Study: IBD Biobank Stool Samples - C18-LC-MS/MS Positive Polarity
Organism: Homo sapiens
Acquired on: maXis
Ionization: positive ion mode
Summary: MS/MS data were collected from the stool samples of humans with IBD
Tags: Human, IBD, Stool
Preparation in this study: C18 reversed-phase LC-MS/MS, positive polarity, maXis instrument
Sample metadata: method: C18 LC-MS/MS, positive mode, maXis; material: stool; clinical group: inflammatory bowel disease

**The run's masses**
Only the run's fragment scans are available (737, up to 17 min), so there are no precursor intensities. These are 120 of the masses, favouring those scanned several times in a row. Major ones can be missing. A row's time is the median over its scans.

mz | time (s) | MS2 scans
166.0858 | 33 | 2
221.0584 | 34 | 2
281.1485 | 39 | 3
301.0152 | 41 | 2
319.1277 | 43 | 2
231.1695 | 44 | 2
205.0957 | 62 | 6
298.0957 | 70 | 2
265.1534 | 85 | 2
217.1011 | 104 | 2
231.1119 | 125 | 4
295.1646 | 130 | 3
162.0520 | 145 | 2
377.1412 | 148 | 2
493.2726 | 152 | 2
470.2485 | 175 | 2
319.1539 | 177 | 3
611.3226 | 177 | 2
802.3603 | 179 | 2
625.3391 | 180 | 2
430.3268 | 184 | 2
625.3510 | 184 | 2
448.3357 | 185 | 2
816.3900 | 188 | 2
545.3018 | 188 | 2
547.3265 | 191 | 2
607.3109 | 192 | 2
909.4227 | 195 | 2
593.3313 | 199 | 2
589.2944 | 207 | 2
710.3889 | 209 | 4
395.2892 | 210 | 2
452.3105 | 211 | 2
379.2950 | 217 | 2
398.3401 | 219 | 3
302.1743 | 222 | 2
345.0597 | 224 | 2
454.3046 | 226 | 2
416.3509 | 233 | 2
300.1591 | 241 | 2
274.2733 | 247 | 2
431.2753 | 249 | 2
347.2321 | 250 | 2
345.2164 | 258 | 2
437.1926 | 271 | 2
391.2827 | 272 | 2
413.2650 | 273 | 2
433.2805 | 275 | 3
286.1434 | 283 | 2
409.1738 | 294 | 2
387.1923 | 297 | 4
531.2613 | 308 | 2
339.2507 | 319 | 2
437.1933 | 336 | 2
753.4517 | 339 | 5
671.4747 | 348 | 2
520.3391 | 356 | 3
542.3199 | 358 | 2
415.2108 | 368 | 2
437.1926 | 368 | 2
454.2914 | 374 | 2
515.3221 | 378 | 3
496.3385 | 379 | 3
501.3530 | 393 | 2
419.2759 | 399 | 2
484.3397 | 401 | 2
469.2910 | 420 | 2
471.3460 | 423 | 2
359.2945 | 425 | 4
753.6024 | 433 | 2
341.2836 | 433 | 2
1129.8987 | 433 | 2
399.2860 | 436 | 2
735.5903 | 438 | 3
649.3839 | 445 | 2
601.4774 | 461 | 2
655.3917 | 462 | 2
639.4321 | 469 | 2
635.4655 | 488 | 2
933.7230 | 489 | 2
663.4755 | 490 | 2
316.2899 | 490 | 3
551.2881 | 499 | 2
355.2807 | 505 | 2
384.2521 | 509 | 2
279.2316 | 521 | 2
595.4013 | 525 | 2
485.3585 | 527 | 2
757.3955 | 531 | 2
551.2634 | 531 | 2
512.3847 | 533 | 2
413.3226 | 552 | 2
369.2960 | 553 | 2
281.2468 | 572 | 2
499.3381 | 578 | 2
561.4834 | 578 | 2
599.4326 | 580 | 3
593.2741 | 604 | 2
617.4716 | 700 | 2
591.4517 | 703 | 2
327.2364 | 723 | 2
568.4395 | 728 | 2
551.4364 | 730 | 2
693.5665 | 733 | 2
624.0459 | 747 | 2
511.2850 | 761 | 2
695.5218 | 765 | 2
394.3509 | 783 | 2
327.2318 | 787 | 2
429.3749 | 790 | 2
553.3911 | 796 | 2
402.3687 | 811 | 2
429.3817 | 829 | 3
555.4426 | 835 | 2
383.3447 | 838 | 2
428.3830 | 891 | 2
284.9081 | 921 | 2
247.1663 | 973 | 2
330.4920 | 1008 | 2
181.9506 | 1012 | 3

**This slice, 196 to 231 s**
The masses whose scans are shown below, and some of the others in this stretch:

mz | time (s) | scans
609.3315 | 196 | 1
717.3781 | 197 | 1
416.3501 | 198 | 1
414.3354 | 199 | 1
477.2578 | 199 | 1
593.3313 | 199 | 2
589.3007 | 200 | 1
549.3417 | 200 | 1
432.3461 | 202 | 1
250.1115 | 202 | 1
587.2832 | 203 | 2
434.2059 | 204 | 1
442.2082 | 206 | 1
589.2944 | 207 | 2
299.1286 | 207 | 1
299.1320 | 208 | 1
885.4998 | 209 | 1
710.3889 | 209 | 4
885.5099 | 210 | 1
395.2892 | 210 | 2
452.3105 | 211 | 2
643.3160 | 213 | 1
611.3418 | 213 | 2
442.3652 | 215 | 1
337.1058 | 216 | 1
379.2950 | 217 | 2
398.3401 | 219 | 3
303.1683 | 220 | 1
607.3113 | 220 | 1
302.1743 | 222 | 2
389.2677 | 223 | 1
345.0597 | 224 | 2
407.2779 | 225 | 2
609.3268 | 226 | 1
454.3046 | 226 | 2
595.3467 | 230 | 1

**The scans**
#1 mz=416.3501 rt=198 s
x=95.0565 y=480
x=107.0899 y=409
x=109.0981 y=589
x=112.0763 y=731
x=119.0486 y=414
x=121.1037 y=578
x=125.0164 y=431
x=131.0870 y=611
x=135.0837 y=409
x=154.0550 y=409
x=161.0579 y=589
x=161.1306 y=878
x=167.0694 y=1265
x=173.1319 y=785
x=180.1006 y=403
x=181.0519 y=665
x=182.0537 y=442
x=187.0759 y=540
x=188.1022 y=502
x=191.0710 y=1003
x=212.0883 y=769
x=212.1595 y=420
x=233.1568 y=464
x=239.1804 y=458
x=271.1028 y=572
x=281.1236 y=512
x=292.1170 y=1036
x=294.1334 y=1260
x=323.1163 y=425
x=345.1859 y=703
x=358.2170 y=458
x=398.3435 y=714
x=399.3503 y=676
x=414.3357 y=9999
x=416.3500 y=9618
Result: Tentative formulas, best first: C27H46NO2+ 0.88. If right, neutral C27H45NO2, [M+H]+. Assuming C27H46NO2+: fragments: 398.3435 C27H44NO+, 187.0759 C12H11O2+, 180.1006 C10H14NO2+, 173.1319 C13H17+, 119.0486 C8H7O+, 112.0763 C6H10NO+.

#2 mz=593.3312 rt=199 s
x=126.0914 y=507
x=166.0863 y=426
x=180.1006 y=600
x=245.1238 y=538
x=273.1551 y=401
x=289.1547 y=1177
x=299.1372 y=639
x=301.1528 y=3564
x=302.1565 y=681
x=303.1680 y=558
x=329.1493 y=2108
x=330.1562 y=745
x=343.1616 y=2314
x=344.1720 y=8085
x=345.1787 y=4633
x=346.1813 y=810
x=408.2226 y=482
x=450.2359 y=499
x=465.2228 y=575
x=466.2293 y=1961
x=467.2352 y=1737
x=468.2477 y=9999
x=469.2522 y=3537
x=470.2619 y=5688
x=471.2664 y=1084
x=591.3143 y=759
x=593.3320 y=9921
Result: [M+H]+ of C33H44N4O6; best candidate, uncertain: Urobilinogen, CCC1=C(C)C(Cc2[nH]c(Cc3[nH]c(CC4NC(=O)C(C)=C4CC)c(C)c3CCC(=O)O)c(CCC(=O)O)c2C)NC1=O.
Candidates for C33H44N4O6 [M+H]+, with the chance of each:
- Urobilinogen, CCC1=C(C)C(Cc2[nH]c(Cc3[nH]c(CC4NC(=O)C(C)=C4CC)c(C)c3CCC(=O)O)c(CCC(=O)O)c2C)NC1=O 55%
- CCC=C(C)C(Cc1[nH]c(C=C2N=C(CC3NC(=O)C(C)=C3CC)C(C)=C2CCC(=O)O)c(CCC(=O)O)c1C)NC=O 4%
- CCC1=C(C)C(Cc2[nH]c(Cc3[nH]c(CC4NC(=O)C(CC)=C4C)c(C)c3CCC(=O)O)c(CCC(=O)O)c2C)NC1=O 4%
- none of these 37%
Peak assignments:
- 593.3320 = precursor
- 470.2619 = C26H36N3O5+
- 468.2477 = C26H34N3O5+
- 467.2352 = C30H31N2O3+
- 466.2293 = C26H32N3O5+
- 465.2228 = C28H33O6+
- 450.2359 = C26H32N3O4+
- 344.1720 = C19H24N2O4+•
- 343.1616 = C14H23N4O6+
- 329.1493 = C18H21N2O4+
- 301.1528 = C17H21N2O3+
- 299.1372 = C17H19N2O3+
- 289.1547 = C16H21N2O3+
- 273.1551 = C11H21N4O4+
- 245.1238 = C9H17N4O4+
- 180.1006 = C10H14NO2+
- 166.0863 = C9H12NO2+
- 126.0914 = C7H12NO+

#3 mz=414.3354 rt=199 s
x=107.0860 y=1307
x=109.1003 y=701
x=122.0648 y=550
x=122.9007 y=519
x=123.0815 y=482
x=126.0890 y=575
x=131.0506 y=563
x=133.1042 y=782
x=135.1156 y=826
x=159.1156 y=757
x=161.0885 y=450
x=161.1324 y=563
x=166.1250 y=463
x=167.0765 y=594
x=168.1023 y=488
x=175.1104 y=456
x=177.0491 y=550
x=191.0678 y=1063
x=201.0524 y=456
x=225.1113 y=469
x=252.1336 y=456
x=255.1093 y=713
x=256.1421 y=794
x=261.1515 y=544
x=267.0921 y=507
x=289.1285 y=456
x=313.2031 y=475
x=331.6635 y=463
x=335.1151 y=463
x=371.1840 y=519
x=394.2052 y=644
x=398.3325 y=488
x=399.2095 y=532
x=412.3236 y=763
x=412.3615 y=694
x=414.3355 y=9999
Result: Best ion formula, uncertain: C27H44NO2+.

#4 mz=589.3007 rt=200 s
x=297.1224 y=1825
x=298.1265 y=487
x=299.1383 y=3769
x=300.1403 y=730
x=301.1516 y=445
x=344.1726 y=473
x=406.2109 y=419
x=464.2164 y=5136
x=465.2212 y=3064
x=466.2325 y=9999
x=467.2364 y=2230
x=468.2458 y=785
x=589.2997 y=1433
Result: Likely formula C33H40N4O6 ([M+H]+, ion C33H41N4O6+).
Peak assignments:
- 589.2997 = precursor
- 468.2458 = C26H34N3O5+
- 466.2325 = C26H32N3O5+
- 464.2164 = C26H30N3O5+
- 406.2109 = C24H28N3O3+
- 299.1383 = C17H19N2O3+
- 297.1224 = C17H17N2O3+

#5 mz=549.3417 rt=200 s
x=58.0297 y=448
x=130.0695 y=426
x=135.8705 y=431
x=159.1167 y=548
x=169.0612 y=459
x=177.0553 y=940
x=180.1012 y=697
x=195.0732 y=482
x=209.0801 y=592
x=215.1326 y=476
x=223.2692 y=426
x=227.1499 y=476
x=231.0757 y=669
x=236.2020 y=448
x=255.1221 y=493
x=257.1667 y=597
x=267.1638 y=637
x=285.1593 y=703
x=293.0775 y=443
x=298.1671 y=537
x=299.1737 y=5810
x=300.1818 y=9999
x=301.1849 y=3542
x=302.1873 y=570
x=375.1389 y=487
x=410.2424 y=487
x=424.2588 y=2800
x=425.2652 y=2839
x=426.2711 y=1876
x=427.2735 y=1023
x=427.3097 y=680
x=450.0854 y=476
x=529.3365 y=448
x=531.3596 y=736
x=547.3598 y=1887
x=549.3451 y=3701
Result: By mass alone: 159.1167 C12H15+. Tentative formulas, best first: C32H45N4O4+ 0.22.

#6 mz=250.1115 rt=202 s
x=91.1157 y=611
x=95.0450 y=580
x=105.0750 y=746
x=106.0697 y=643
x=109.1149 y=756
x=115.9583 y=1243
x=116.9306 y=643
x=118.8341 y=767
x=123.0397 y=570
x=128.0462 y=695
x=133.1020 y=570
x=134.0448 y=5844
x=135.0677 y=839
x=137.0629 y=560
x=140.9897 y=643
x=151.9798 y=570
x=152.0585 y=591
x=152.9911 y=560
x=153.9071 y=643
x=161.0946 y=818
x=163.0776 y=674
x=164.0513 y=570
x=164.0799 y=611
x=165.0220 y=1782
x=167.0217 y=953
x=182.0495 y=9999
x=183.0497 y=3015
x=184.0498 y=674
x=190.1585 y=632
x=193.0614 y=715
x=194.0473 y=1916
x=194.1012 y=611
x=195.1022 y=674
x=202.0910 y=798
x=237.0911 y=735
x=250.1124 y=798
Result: Best ion formula, uncertain: C11H16N5S+.
Candidates for C11H15N5S [M+H]+, with the chance of each:
- N-(3-methylbut-2-enyl)-2-methylsulfanyl-7H-purin-6-amine, CSc1nc(NCC=C(C)C)c2[nH]cnc2n1 37%
- none of these 63%
Peak assignments:
- 250.1124 = precursor
- 182.0495 = C6H8N5S+
- 165.0220 = C6H5N4S+
- 164.0513 = C9H10NS+
- 134.0448 = C5H4N5+

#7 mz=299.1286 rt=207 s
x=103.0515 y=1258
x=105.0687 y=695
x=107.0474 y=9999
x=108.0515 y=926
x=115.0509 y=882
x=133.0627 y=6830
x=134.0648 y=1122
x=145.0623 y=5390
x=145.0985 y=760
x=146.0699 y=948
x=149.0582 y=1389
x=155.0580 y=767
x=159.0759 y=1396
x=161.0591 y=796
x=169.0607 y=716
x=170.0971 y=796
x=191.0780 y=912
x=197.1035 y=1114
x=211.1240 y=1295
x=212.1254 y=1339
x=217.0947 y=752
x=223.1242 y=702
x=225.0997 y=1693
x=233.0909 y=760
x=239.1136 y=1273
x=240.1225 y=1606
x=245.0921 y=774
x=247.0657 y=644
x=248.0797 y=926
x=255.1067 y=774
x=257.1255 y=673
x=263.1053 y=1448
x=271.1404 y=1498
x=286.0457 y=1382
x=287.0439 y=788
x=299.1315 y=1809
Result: Ion formula C18H19O4+; adduct and structure open. Some main peaks are unassigned, so the spectrum may be mixed.

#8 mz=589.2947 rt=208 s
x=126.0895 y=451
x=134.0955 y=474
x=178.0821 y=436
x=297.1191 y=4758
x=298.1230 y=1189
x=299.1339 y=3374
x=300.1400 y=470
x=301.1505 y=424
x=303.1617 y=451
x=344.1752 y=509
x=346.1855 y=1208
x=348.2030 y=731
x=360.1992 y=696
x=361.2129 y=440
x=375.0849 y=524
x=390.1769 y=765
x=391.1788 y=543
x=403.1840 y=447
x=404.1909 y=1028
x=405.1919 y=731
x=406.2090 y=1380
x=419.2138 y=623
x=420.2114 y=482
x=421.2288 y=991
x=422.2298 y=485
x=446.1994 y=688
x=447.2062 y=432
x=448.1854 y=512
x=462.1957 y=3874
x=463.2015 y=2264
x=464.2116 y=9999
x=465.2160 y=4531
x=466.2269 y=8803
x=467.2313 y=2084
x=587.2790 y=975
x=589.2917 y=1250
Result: Likely formula C33H40N4O6 ([M+H]+, ion C33H41N4O6+).
Candidates for C33H40N4O6 [M+H]+, with the chance of each:
- CCC1=C(C)C(C=c2[nH]c(=Cc3[nH]c(CC4NC(=O)C(C)=C4CC)c(C)c3CCC(=O)O)c(CCC(=O)O)c2C)=NC1=O 44%
- none of these 56%
Peak assignments:
- 466.2269 = C30H30N2O3+•
- 464.2116 = C30H28N2O3+•
- 463.2015 = C30H27N2O3+
- 462.1957 = C30H26N2O3+•
- 448.1854 = C25H26N3O5+
- 447.2062 = C30H27N2O2+
- 421.2288 = C29H29N2O+
- 420.2114 = C21H30N3O6+
- 419.2138 = C22H31N2O6+
- 405.1919 = C23H25N4O3+
- 404.1909 = C21H28N2O6+•
- 403.1840 = C21H27N2O6+
- 375.0849 = C22H15O6+
- 344.1752 = C22H22N3O+
- 301.1505 = C12H21N4O5+
- 299.1339 = C12H19N4O5+
- 297.1191 = C12H17N4O5+
- 178.0821 = C5H12N3O4+
- 134.0955 = C9H12N+

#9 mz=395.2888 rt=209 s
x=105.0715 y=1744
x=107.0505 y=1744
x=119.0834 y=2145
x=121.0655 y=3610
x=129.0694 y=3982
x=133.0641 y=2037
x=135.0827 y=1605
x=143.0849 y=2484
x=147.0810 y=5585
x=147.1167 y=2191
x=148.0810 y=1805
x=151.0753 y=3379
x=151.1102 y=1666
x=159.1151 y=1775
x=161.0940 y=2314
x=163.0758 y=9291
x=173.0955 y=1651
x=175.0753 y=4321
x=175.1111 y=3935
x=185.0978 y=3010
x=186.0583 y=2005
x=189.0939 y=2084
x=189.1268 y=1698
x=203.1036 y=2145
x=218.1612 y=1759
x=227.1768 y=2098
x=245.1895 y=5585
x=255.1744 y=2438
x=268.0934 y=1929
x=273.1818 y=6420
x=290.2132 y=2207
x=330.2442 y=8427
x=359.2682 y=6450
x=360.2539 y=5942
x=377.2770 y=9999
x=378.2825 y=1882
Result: Best ion formula, uncertain: C22H39N2O4+. This spectrum alone may not be enough to confirm it.
Peak assignments:
- 377.2770 = C22H37N2O3+
- 360.2539 = C22H34NO3+
- 359.2682 = C22H35N2O2+
- 330.2442 = C21H32NO2+
- 273.1818 = C13H25N2O4+
- 245.1895 = C17H25O+
- 203.1036 = C8H15N2O4+
- 189.1268 = C13H17O+
- 175.1111 = C12H15O+
- 175.0753 = C11H11O2+
- 173.0955 = C12H13O+
- 163.0758 = C10H11O2+
- 151.0753 = C9H11O2+
- 147.1167 = C11H15+
- 147.0810 = C10H11O+
- 143.0849 = C11H11+
- 133.0641 = C9H9O+
- 129.0694 = C10H9+
- 121.0655 = C8H9O+

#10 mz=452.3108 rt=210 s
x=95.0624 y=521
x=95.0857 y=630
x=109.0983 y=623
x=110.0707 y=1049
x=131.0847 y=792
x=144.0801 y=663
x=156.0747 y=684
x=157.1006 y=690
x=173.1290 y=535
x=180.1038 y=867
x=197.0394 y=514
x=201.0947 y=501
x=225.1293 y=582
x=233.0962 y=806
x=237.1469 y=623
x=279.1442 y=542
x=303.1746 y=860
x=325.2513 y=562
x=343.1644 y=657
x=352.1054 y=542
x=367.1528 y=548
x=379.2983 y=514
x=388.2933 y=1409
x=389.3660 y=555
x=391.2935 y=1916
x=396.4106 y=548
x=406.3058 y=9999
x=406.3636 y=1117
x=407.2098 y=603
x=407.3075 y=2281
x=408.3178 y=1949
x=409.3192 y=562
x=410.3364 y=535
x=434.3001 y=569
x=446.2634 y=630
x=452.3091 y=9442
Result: Best ion formula, uncertain: C24H42N3O5+. This spectrum alone may not be enough to confirm it.
Candidates for C24H41N3O5 [M+H]+, with the chance of each:
- O=C(O)CCCCCCCCCCCCCCCCC(=O)NC(Cc1cnc[nH]1)C(=O)O (in silico) 6%
- O=C(CCCCCCCC1OC1CCCCCCCCO)NC(Cc1cnc[nH]1)C(=O)O (in silico) 4%
- none of these 90%
Peak assignments:
- 452.3091 = precursor
- 434.3001 = C24H40N3O4+
- 406.3058 = C23H40N3O3+
- 391.2935 = C23H39N2O3+
- 388.2933 = C23H38N3O2+
- 325.2513 = C23H33O+
- 233.0962 = C17H13O+
- 173.1290 = C8H17N2O2+
- 157.1006 = C12H13+
- 144.0801 = C10H10N+
- 131.0847 = C10H11+
- 110.0707 = C5H8N3+
- 95.0857 = C7H11+

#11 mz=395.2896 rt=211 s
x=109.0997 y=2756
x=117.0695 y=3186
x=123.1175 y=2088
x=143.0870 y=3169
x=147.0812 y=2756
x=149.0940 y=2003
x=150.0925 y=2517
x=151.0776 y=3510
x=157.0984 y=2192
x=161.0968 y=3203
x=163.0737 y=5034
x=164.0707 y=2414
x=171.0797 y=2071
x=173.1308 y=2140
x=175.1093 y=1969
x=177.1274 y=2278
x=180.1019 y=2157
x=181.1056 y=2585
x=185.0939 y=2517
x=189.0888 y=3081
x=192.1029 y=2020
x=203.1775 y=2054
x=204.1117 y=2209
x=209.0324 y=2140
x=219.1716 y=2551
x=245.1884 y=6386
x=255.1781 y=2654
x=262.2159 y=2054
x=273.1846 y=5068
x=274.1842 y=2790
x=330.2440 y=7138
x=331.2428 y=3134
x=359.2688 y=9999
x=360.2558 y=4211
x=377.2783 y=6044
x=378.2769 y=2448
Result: Best ion formula, uncertain: C22H39N2O4+.

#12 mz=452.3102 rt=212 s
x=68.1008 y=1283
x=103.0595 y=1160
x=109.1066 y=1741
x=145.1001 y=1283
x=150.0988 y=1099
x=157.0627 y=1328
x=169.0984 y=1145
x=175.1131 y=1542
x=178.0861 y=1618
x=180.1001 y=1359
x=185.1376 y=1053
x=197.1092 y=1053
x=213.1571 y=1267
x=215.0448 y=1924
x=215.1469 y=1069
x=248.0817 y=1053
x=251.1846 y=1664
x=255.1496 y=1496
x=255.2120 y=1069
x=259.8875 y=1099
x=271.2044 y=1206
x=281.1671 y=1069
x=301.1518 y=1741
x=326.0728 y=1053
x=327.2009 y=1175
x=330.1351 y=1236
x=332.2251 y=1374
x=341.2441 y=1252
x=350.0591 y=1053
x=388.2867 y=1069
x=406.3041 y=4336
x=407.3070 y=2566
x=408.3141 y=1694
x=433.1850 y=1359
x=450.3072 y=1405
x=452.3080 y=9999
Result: Precursor loses CH2O2 to 406.3041.

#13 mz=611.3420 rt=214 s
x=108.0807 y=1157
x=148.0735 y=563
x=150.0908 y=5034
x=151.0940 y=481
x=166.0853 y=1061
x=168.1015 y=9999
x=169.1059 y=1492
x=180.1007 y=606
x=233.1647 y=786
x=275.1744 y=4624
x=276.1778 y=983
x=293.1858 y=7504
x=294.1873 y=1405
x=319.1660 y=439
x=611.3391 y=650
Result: Best ion formula, uncertain: C33H47N4O7+.
Peak assignments:
- 611.3391 = precursor
- 319.1660 = C17H23N2O4+
- 293.1858 = C16H25N2O3+
- 275.1744 = C16H23N2O2+
- 233.1647 = C14H21N2O+
- 180.1007 = C10H14NO2+
- 168.1015 = C9H14NO2+
- 166.0853 = C9H12NO2+
- 150.0908 = C9H12NO+
- 108.0807 = C7H10N+

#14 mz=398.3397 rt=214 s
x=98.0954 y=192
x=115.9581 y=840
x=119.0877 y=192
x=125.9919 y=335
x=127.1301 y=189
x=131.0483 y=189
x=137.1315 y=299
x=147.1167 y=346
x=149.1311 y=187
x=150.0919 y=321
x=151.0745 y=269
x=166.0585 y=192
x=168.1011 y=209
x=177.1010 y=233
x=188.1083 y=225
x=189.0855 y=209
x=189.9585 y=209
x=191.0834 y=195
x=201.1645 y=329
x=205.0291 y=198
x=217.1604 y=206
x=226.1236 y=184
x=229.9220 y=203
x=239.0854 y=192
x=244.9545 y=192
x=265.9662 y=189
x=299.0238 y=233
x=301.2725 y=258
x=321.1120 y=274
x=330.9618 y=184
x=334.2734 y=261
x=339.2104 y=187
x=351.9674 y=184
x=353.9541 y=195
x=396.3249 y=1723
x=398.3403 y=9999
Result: By mass alone: 150.0919 C9H12NO+, 147.1167 C11H15+, 98.0954 C6H12N+.

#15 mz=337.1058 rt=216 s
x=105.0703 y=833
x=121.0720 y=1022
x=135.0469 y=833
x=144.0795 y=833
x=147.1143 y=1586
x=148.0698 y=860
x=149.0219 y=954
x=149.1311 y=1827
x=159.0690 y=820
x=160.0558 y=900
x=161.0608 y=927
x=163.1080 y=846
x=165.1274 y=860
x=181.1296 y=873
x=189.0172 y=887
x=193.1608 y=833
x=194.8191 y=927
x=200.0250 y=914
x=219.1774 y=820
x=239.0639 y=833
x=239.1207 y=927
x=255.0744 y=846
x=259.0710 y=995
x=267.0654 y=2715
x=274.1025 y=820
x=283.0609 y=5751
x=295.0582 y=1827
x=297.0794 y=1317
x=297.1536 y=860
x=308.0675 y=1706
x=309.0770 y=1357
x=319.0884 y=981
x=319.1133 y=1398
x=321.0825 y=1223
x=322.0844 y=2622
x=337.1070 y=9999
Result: Likely formula C20H16O5 ([M+H]+, ion C20H17O5+).

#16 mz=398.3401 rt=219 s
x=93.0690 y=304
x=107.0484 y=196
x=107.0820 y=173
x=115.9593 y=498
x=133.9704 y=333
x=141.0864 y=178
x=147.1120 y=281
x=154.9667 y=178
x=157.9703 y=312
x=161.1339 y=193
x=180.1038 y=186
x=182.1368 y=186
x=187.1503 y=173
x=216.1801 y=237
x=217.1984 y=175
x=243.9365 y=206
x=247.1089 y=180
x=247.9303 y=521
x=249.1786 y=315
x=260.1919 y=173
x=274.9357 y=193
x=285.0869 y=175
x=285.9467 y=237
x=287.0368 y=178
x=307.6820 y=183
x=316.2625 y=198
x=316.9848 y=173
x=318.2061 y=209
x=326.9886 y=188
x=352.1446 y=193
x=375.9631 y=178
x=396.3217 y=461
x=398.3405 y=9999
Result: Best ion formula, uncertain: C27H44NO+. This scan alone may not settle the call.

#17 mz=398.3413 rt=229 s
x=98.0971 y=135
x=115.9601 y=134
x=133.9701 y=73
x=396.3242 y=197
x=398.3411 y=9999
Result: Ion formula C27H44NO+; adduct and structure open.

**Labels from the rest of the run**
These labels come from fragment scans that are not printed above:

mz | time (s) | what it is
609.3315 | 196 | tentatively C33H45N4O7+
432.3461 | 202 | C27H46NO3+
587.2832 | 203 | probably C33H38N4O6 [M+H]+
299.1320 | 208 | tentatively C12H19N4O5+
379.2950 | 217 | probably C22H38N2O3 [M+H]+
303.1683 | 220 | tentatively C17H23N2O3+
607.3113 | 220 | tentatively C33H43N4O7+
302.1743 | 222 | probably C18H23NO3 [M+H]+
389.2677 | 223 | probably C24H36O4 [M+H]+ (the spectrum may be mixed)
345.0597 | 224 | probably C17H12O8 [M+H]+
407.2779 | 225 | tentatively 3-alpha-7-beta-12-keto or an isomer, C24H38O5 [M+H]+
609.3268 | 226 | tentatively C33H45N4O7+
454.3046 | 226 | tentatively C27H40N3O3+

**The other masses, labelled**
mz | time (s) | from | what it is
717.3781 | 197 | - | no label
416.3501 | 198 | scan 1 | no label
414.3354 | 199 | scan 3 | tentatively C27H44NO2+
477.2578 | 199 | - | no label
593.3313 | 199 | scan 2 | tentatively Urobilinogen, C33H44N4O6 [M+H]+
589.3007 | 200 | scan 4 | probably C33H40N4O6 [M+H]+
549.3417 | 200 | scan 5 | no label
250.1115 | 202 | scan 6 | tentatively C11H16N5S+
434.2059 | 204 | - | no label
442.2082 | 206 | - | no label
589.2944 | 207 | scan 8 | probably C33H40N4O6 [M+H]+
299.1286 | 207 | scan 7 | probably C18H19O4+ (the spectrum may be mixed)
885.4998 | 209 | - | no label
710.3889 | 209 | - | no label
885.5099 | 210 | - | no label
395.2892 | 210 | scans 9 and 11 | tentatively C22H39N2O4+
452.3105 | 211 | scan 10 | tentatively C24H42N3O5+
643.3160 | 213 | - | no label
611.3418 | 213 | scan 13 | tentatively C33H47N4O7+
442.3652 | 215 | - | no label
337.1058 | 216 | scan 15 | probably C20H16O5 [M+H]+
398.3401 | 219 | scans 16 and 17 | tentatively C27H44NO+
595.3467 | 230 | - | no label